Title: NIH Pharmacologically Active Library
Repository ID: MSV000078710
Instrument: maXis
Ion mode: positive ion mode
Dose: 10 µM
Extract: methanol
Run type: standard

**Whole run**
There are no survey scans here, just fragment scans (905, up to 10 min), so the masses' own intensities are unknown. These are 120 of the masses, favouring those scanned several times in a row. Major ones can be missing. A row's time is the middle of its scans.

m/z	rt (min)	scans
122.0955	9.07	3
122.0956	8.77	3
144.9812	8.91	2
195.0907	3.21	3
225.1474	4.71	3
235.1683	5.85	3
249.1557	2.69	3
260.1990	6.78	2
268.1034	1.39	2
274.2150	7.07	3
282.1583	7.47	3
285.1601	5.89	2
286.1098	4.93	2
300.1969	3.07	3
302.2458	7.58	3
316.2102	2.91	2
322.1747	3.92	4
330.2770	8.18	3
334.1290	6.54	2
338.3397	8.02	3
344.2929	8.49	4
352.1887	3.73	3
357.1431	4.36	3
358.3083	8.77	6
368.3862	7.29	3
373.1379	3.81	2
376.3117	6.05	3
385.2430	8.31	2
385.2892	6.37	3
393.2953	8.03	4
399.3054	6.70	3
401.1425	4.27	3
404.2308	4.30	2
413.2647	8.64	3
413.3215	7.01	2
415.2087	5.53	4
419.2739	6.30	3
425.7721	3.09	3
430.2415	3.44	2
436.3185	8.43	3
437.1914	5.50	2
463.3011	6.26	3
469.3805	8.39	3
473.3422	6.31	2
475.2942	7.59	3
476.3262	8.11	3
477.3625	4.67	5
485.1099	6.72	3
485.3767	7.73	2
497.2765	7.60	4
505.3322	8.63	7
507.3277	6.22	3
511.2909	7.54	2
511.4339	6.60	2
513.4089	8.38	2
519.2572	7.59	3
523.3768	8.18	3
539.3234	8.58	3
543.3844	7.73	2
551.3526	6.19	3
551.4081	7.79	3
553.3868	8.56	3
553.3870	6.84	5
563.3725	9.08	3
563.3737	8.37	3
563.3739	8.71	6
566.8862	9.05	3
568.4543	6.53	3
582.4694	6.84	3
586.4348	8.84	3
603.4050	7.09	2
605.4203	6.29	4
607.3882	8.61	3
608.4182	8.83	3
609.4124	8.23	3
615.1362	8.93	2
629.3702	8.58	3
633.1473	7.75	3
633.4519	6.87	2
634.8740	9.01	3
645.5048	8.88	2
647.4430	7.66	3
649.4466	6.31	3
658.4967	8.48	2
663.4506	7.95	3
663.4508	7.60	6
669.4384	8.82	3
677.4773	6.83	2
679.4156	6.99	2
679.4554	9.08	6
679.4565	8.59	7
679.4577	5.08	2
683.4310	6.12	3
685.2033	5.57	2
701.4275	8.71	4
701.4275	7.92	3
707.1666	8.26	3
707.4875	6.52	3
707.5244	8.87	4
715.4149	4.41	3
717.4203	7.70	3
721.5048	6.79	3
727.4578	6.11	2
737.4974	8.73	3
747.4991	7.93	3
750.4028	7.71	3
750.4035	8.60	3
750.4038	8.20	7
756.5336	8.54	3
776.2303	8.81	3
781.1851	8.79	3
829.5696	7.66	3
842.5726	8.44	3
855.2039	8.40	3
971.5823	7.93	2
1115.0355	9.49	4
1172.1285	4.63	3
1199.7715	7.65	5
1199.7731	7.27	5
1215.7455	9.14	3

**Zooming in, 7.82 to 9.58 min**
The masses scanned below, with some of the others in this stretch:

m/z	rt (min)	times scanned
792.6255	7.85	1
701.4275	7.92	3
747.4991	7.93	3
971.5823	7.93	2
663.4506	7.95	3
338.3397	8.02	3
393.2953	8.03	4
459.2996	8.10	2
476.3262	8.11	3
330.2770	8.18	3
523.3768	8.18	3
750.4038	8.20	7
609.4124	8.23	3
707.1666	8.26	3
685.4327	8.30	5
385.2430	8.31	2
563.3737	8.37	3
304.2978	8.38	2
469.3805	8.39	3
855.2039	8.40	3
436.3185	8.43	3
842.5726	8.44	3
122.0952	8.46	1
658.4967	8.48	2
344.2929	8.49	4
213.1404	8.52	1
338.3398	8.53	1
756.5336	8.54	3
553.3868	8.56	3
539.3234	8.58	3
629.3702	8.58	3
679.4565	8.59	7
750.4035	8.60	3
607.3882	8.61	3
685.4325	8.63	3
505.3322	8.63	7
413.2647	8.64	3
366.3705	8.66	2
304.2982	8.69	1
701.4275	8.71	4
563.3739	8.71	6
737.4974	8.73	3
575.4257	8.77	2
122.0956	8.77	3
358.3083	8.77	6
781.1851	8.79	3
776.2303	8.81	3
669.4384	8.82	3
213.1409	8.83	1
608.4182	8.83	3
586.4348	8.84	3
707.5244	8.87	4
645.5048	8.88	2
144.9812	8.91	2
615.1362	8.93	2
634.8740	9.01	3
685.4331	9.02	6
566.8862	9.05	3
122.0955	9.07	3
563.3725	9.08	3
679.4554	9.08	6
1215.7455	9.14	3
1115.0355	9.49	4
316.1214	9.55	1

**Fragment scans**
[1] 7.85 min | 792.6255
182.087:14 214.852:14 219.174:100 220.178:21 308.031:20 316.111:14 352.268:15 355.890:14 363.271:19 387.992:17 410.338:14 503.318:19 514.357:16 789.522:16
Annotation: [M+NH4]+ of C54H78O3, probably Irganox 1330, Cc1c(Cc2cc(C(C)(C)C)c(O)c(C(C)(C)C)c2)c(C)c(Cc2cc(C(C)(C)C)c(O)c(C(C)(C)C)c2)c(C)c1Cc1cc(C(C)(C)C)c(O)c(C(C)(C)C)c1. Some main peaks are unassigned, so the spectrum may be mixed.

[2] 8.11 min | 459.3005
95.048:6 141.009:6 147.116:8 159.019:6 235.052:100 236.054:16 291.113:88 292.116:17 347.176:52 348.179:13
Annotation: Ion C28H44O3P+, likely [M+H]+ of C28H43O3P; structure open. (p = 0.90). Class: Benzene and substituted derivatives.
Possible structures for C28H43O3P [M+H]+ (probability):
- 0.49 bis(2,4-ditert-butylphenyl) hydrogen phosphite, CC(C)(C)c1ccc(OP(O)Oc2ccc(C(C)(C)C)cc2C(C)(C)C)c(C(C)(C)C)c1
- 0.03 bis(3,5-ditert-butylphenyl) hydrogen phosphite, CC(C)(C)c1cc(OP(O)Oc2cc(C(C)(C)C)cc(C(C)(C)C)c2)cc(C(C)(C)C)c1
- 0.03 bis(3,4-ditert-butylphenyl) hydrogen phosphite, CC(C)(C)c1ccc(OP(O)Oc2ccc(C(C)(C)C)c(C(C)(C)C)c2)cc1C(C)(C)C
- 0.45 not listed
Peaks:
- 347.176 = C20H28O3P+
- 291.113 = C16H20O3P+
- 159.019 = C6H8O3P+
- 147.116 = C11H15+

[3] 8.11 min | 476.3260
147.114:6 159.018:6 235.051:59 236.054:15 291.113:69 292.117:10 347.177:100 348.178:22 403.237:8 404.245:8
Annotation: Appears at about the same time as scan 2, and together they fit one molecule, C28H43O3P, as [M+H]+ there and [M+NH4]+ here. Tentatively bis(2,4-ditert-butylphenyl) hydrogen phosphite, CC(C)(C)c1ccc(OP(O)Oc2ccc(C(C)(C)C)cc2C(C)(C)C)c(C(C)(C)C)c1 (C28H43O3P, [M+NH4]+). (p = 0.56). Class: Benzene and substituted derivatives.
Possible structures for C28H43O3P [M+NH4]+ (probability):
- 0.56 bis(2,4-ditert-butylphenyl) hydrogen phosphite, CC(C)(C)c1ccc(OP(O)Oc2ccc(C(C)(C)C)cc2C(C)(C)C)c(C(C)(C)C)c1
- 0.44 not listed
Peaks:
- 403.237 = C24H36O3P+ (loss of C4H11N)
- 347.177 = C20H28O3P+
- 291.113 = C16H20O3P+

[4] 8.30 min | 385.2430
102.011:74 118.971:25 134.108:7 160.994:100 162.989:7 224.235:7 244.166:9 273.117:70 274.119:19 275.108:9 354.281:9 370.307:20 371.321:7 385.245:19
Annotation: Ion formula probably C19H37N4S2+. This scan alone may not settle the call. (p = 0.67).
Possible structures for C19H36N4S2 [M+H]+ (probability):
- 0.06 6-(dioctylamino)-1H-1,3,5-triazine-2,4-dithione, CCCCCCCCN(CCCCCCCC)c1nc(=S)[nH]c(=S)[nH]1
- 0.04 6-[bis(2-ethylhexyl)amino]-1H-1,3,5-triazine-2,4-dithione, CCCCC(CC)CN(CC(CC)CCCC)c1nc(=S)[nH]c(=S)[nH]1
- 0.90 not listed
Peaks:
- 385.245 = precursor
- 273.117 = C11H21N4S2+
- 224.235 = C15H30N+

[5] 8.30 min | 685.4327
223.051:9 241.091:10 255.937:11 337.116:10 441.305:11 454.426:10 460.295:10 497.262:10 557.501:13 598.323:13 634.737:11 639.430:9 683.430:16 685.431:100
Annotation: Ion formula probably C42H63NaO4P+. This ion alone may not settle the call.

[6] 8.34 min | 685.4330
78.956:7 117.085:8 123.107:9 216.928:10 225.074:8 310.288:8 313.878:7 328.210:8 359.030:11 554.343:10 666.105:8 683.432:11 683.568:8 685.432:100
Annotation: Ion formula probably C42H63NaO4P+. This ion alone may not settle the call.

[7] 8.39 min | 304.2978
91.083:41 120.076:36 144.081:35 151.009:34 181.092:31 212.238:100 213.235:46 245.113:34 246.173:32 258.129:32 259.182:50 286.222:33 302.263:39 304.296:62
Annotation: [M]+ of C21H38N; a weak lead is Benzododecinium, CCCCCCCCCCCC[N+](C)(C)Cc1ccccc1 or something close to it. Some main peaks are unassigned, so the spectrum may be mixed.

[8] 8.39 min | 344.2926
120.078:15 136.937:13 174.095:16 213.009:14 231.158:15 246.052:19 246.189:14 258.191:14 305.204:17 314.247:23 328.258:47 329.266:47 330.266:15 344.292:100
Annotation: Ion formula probably C23H38NO+. This scan alone may not settle the call. Some main peaks are unassigned, so the spectrum may be mixed.

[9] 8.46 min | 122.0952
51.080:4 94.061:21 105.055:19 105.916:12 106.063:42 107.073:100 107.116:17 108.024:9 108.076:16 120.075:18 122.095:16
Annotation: Ion C8H12N+, likely [M+H]+ of C8H11N; structure open. (p = 0.86).
Possible structures for C8H11N [M+H]+ (probability):
- 0.16 N,N-Dimethylaniline, CN(C)c1ccccc1
- 0.84 not listed
Peaks:
- 122.095 = precursor
- 106.063 = C7H8N+ (loss of CH4)

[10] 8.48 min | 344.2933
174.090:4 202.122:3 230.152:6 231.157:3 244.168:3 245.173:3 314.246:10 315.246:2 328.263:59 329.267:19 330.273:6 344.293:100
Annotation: Ion formula probably C23H38NO+. (p = 0.78).
Peaks:
- 344.293 = precursor
- 328.263 = C22H34NO+ (loss of CH4)
- 314.246 = C21H32NO+ (loss of C2H6)
- 244.168 = C16H22NO+
- 230.152 = C15H20NO+
- 202.122 = C13H16NO+
- 174.090 = C11H12NO+

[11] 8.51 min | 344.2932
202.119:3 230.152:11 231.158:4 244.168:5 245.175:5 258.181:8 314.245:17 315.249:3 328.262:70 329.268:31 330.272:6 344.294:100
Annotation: Ion formula probably C23H38NO+. This scan alone may not settle the call. (p = 0.62).
Peaks:
- 344.294 = precursor
- 328.262 = C22H34NO+ (loss of CH4)
- 314.245 = C21H32NO+ (loss of C2H6)
- 244.168 = C16H22NO+
- 230.152 = C15H20NO+

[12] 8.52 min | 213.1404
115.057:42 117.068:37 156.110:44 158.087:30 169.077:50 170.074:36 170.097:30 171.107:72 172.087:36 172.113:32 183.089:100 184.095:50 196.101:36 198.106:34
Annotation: Ion formula probably C14H17N2+. This scan alone may not settle the call. Some main peaks are unassigned, so the spectrum may be mixed.

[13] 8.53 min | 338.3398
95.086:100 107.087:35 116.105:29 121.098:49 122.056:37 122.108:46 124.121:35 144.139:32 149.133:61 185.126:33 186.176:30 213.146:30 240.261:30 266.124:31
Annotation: Ion formula probably C22H44NO+. This scan alone may not settle the call. Some main peaks are unassigned, so the spectrum may be mixed.

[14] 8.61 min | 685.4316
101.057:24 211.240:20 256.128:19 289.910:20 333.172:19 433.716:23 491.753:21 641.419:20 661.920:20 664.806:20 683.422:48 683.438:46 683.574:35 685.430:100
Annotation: Ion formula probably C42H63NaO4P+. This ion alone may not settle the call.

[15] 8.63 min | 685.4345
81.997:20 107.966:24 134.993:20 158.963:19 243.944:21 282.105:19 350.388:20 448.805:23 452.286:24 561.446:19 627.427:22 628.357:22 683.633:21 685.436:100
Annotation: Ion formula probably C42H63NaO4P+. This ion alone may not settle the call.

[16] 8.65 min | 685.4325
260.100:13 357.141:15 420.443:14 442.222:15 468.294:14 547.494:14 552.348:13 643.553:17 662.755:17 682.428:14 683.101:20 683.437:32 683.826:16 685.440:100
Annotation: Ion formula probably C42H63NaO4P+. This ion alone may not settle the call.

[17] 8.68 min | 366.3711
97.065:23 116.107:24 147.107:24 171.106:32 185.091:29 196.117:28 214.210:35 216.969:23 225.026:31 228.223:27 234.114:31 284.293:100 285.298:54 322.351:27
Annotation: Ion formula probably C24H48NO+. This scan alone may not settle the call. Some main peaks are unassigned, so the spectrum may be mixed.

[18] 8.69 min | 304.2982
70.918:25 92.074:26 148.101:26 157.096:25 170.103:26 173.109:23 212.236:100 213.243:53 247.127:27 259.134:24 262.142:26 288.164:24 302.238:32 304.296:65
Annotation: [M]+ of C21H38N; a weak lead is Benzododecinium, CCCCCCCCCCCC[N+](C)(C)Cc1ccccc1 or something close to it. Some main peaks are unassigned, so the spectrum may be mixed.

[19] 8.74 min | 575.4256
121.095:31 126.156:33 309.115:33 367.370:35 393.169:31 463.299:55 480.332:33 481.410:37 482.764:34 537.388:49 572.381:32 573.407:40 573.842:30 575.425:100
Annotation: Ion formula probably C33H60NaO6+. This scan alone may not settle the call. Some main peaks are unassigned, so the spectrum may be mixed.

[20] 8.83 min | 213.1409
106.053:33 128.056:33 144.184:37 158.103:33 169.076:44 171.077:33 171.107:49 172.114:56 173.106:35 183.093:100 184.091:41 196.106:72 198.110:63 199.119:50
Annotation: Ion formula probably C14H17N2+. This scan alone may not settle the call. Some main peaks are unassigned, so the spectrum may be mixed.

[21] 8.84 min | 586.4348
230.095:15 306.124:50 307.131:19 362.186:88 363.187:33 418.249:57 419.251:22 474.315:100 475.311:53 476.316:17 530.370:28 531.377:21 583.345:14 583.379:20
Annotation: Ion C36H61NO3P+, likely [M+H]+ of C36H60NO3P; structure open. (p = 0.77). Class: Benzene and substituted derivatives.
Possible structures for C36H60NO3P [M+H]+ (probability):
- 0.11 CCCCN(CCCC)P(=O)(Oc1ccc(C(C)(C)C)cc1C(C)(C)C)Oc1ccc(C(C)(C)C)cc1C(C)(C)C (in silico)
- 0.03 CC(C)(C)c1cc(C(C)(C)C)c(OP(N)(=O)Oc2c(C(C)(C)C)cc(C(C)(C)C)cc2C(C)(C)C)c(C(C)(C)C)c1 (in silico)
- 0.86 not listed
Peaks:
- 530.370 = C32H53NO3P+ (loss of C4H8)
- 474.315 = C28H45NO3P+
- 418.249 = C24H37NO3P+
- 362.186 = C20H29NO3P+

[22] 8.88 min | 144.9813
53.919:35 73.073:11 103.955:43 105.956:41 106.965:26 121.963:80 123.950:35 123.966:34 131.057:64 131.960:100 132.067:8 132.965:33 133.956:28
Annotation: Likely inorganic or metal-containing ion. This scan alone may not settle the call. (p = 0.77)

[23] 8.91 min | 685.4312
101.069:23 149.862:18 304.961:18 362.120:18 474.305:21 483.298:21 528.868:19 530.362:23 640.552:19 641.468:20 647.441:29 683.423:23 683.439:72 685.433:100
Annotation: Ion formula probably C42H63NaO4P+. This ion alone may not settle the call.

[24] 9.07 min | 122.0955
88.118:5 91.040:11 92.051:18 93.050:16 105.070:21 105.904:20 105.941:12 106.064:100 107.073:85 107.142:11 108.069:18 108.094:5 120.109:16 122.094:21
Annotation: Tentatively N,N-Dimethylaniline, CN(C)c1ccccc1 (C8H11N, [M+H]+). This scan alone may not settle the call. (p = 0.58).
Possible structures for C8H11N [M+H]+ (probability):
- 0.58 N,N-Dimethylaniline, CN(C)c1ccccc1
- 0.42 not listed
Peaks:
- 106.064 = C7H8N+ (loss of CH4)
- 105.070 = C8H9+ (loss of NH3)
- 92.051 = C6H6N+ (loss of C2H6)

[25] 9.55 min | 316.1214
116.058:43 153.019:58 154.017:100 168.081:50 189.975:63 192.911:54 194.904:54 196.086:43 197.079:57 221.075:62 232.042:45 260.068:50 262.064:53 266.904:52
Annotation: Ion formula probably C17H19ClN3O+. This scan alone may not settle the call. Some main peaks are unassigned, so the spectrum may be mixed.

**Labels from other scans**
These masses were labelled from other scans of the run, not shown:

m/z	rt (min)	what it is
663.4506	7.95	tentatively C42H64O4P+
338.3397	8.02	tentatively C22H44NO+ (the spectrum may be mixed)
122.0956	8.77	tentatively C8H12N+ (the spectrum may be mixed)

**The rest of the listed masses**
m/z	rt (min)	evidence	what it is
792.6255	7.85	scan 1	likely Irganox 1330, C54H78O3 [M+NH4]+ (the spectrum may be mixed), usually a lab contaminant
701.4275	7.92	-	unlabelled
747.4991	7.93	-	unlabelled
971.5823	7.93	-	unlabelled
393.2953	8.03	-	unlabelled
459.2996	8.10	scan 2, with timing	probably [M+H]+ of the molecule that gives 476.3262 (C28H43O3P), usually a lab contaminant
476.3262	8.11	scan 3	tentatively bis(2,4-ditert-butylphenyl) hydrogen phosphite, C28H43O3P [M+NH4]+, usually a lab contaminant
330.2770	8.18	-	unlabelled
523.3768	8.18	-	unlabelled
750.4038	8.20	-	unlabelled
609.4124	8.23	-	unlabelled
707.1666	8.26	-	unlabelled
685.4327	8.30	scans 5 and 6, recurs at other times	tentatively C42H63NaO4P+ (perhaps background, or a peak's tail)
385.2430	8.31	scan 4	tentatively C19H37N4S2+
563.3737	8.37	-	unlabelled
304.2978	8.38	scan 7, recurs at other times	tentatively Benzododecinium or an isomer, C21H38N [M]+ (the spectrum may be mixed), usually a lab contaminant (perhaps background, or a peak's tail)
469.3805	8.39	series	likely a PEG-type polymer or detergent, one of a series with steps of C2H4O
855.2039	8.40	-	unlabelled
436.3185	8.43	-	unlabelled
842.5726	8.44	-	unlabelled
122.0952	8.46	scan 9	probably C8H11N [M+H]+
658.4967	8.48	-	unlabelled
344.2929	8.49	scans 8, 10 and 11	tentatively C23H38NO+ (the spectrum may be mixed)
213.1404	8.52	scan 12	tentatively C14H17N2+ (the spectrum may be mixed)
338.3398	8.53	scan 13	tentatively C22H44NO+ (the spectrum may be mixed)
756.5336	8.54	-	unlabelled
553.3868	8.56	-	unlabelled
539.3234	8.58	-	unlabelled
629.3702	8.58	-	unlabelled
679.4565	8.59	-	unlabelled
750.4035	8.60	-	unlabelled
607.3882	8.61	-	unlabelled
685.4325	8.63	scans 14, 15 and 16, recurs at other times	tentatively C42H63NaO4P+ (perhaps background, or a peak's tail)
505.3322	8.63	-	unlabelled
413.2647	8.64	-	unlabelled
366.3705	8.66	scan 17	tentatively C24H48NO+ (the spectrum may be mixed)
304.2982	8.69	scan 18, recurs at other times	tentatively Benzododecinium or an isomer, C21H38N [M]+ (the spectrum may be mixed), usually a lab contaminant (perhaps background, or a peak's tail)
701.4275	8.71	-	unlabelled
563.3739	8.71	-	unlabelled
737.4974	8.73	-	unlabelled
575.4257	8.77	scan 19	tentatively C33H60NaO6+ (the spectrum may be mixed)
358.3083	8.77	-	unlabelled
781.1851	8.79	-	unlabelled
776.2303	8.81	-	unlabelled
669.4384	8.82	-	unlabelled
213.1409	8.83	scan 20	tentatively C14H17N2+ (the spectrum may be mixed)
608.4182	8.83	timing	probably [M+Na]+ of the molecule that gives 586.4348 (C36H60NO3P)
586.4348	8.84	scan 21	probably C36H60NO3P [M+H]+
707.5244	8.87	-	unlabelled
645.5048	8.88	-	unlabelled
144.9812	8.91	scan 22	probably an inorganic or metal-containing ion
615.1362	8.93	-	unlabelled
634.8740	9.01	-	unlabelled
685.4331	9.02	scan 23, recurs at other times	tentatively C42H63NaO4P+ (perhaps background, or a peak's tail)
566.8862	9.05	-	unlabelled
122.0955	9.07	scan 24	tentatively N,N-Dimethylaniline, C8H11N [M+H]+, usually a lab contaminant
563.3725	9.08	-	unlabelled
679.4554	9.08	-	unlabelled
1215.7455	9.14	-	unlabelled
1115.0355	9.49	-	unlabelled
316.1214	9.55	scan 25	tentatively C17H19ClN3O+ (the spectrum may be mixed)

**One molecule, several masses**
- At 8.11 min, 2 masses probably come from one molecule, tentatively bis(2,4-ditert-butylphenyl) hydrogen phosphite (C28H43O3P), usually a lab contaminant: 476.3262 [M+NH4]+ and 459.2996 [M+H]+.
- At 8.84 min, 2 masses probably come from one molecule, C36H60NO3P: 586.4348 [M+H]+ and 608.4182 [M+Na]+.